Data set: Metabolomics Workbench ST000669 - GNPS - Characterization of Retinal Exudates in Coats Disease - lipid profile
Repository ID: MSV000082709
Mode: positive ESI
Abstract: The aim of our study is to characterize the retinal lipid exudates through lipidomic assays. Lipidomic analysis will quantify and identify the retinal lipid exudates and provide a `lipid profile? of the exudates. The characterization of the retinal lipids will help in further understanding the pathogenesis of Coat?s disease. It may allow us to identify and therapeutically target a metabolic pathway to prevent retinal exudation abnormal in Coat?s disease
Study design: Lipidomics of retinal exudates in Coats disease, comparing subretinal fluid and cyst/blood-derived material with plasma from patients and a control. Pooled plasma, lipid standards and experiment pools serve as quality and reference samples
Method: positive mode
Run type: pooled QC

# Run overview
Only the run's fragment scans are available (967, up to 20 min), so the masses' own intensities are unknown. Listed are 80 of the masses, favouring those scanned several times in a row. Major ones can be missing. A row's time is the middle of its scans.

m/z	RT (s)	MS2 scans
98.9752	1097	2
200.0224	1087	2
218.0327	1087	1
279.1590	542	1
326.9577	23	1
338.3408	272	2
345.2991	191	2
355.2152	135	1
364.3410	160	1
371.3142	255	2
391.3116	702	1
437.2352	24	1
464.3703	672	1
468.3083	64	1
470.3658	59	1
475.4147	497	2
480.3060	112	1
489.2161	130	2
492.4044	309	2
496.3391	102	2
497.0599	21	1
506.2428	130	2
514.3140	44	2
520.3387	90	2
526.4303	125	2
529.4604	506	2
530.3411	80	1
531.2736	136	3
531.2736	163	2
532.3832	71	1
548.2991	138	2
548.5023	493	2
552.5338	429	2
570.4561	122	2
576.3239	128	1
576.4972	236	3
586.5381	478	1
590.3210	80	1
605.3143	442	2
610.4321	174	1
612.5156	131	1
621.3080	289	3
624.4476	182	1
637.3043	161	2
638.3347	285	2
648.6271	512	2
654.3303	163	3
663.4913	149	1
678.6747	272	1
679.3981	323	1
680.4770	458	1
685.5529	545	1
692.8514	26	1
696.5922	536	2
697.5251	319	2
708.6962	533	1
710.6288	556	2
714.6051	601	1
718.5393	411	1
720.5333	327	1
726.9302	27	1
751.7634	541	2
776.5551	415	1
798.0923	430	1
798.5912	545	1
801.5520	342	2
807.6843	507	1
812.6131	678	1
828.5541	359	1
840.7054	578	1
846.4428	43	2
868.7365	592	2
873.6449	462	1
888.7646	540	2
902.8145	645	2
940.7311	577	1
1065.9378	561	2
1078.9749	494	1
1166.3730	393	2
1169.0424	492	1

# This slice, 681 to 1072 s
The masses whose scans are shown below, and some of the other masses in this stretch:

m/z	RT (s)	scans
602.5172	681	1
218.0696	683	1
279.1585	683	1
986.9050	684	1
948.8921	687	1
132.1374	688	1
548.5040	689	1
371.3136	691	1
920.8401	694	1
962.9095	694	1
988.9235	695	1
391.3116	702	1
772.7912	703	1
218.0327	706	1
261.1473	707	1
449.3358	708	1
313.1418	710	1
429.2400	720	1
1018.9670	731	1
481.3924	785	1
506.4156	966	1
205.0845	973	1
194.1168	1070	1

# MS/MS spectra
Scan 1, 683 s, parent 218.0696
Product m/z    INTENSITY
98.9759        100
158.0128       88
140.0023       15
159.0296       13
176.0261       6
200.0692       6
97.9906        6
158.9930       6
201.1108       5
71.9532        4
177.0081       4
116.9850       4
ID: Likely calcium adduct ion: CaC7H16NO4+.

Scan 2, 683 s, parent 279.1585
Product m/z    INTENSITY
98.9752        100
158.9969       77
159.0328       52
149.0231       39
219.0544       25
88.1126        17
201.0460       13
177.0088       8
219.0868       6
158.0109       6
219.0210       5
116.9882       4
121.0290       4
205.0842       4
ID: Likely calcium adduct ion: CaC10H27N2O4+.

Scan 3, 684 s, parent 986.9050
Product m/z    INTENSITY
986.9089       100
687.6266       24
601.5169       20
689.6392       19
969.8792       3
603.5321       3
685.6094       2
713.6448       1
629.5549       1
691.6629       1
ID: triacylglycerol; TG 60:3; C63H116O6; [M+NH4]+.
Fragment ions: m/z 986.9089 precursor; m/z 969.8792 C63H117O6+ (loss of NH3); m/z 713.6448 C47H85O4+; m/z 689.6392 C45H85O4+; m/z 687.6266 C45H83O4+; m/z 685.6094 C45H81O4+; m/z 603.5321 C39H71O4+; m/z 601.5169 C39H69O4+

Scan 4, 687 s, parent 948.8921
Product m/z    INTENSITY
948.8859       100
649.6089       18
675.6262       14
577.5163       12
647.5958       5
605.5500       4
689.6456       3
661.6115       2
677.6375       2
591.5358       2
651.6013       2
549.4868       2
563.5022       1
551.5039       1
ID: Level 3: TG 57:1 | C60H114O6 | [M+NH4]+. Only the total of carbons and double bonds is known.
Fragment ions: m/z 948.8859 precursor; m/z 689.6456 C45H85O4+; m/z 675.6262 C44H83O4+; m/z 661.6115 C43H81O4+; m/z 649.6089 C42H81O4+; m/z 647.5958 C42H79O4+; m/z 605.5500 C39H73O4+; m/z 591.5358 C38H71O4+; m/z 577.5163 C37H69O4+; m/z 563.5022 C36H67O4+; m/z 551.5039 C35H67O4+; m/z 549.4868 C35H65O4+

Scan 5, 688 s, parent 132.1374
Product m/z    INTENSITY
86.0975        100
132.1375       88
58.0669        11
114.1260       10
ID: Best ion formula, uncertain: C7H18NO+. This scan alone may not settle the call.

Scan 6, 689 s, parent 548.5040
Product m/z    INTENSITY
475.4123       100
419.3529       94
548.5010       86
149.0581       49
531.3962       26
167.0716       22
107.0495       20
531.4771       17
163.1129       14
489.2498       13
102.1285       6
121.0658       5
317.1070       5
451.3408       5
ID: [M+NH4]+ of C35H62O3; probably Irganox 1076, CCCCCCCCCCCCCCCCCCOC(=O)CCc1cc(C(C)(C)C)c(O)c(C(C)(C)C)c1 or a near isomer. Likely class: Fatty Acyls.
Chance of each structure for C35H62O3 [M+NH4]+: Irganox 1076, CCCCCCCCCCCCCCCCCCOC(=O)CCc1cc(C(C)(C)C)c(O)c(C(C)(C)C)c1, p=38%; octadecyl 3-(2,3-ditert-butyl-4-hydroxyphenyl)propanoate, CCCCCCCCCCCCCCCCCCOC(=O)CCc1ccc(O)c(C(C)(C)C)c1C(C)(C)C, p=3%; other, p=59%
Fragment ions: m/z 548.5010 precursor; m/z 531.4771 C35H63O3+ (loss of NH3); m/z 475.4123 C31H55O3+ (loss of C4H11N); m/z 419.3529 C27H47O3+; m/z 121.0658 C8H9O+; m/z 107.0495 C7H7O+

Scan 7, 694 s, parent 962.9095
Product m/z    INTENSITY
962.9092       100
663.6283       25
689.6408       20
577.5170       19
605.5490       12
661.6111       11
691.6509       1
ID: [M+NH4]+ of TG 58:1, C61H116O6 (rule-based lipid annotation).
Fragment ions: m/z 962.9092 precursor; m/z 689.6408 C45H85O4+; m/z 663.6283 C43H83O4+; m/z 661.6111 C43H81O4+; m/z 605.5490 C39H73O4+; m/z 577.5170 C37H69O4+

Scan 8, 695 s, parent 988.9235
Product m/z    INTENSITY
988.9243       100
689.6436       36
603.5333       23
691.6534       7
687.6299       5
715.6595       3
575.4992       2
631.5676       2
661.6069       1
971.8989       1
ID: Level 3: TG 60:2 | C63H118O6 | [M+NH4]+.
Fragment ions: m/z 988.9243 precursor; m/z 715.6595 C47H87O4+; m/z 689.6436 C45H85O4+; m/z 687.6299 C45H83O4+; m/z 631.5676 C41H75O4+; m/z 603.5333 C39H71O4+; m/z 575.4992 C37H67O4+

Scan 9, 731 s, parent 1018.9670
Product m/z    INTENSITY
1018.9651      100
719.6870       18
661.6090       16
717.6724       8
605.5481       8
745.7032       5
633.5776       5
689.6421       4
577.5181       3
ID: triacylglycerol; TG 62:1; C65H124O6; [M+NH4]+.
Fragment ions: m/z 1018.9651 precursor; m/z 745.7032 C49H93O4+; m/z 719.6870 C47H91O4+; m/z 717.6724 C47H89O4+; m/z 689.6421 C45H85O4+; m/z 661.6090 C43H81O4+; m/z 633.5776 C41H77O4+; m/z 605.5481 C39H73O4+; m/z 577.5181 C37H69O4+

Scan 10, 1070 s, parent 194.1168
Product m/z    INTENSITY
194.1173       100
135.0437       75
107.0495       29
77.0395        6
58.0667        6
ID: Ion formula C11H16NO2+; adduct and structure open.
Fragment ions: m/z 194.1173 precursor; m/z 135.0437 C8H7O2+ (loss of C3H9N); m/z 107.0495 C7H7O+ (loss of C4H9NO); m/z 77.0395 C6H5+

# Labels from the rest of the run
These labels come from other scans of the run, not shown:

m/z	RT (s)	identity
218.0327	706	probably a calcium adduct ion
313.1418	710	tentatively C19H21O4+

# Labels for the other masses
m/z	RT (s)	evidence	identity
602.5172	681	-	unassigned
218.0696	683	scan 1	probably a calcium adduct ion
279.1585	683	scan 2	probably a calcium adduct ion
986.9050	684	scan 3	TG 60:3, C63H116O6 [M+NH4]+
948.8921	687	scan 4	TG 57:1, C60H114O6 [M+NH4]+
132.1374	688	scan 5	tentatively C7H18NO+
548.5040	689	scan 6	likely Irganox 1076 or an isomer, C35H62O3 [M+NH4]+, usually a lab contaminant
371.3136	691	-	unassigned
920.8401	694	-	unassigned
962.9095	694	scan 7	TG 58:1, C61H116O6 [M+NH4]+
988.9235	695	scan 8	TG 60:2, C63H118O6 [M+NH4]+
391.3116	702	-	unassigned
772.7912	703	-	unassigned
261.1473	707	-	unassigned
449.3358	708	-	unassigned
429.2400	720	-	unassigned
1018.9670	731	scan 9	TG 62:1, C65H124O6 [M+NH4]+
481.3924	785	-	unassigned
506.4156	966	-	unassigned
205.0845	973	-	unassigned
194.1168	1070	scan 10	C11H16NO2+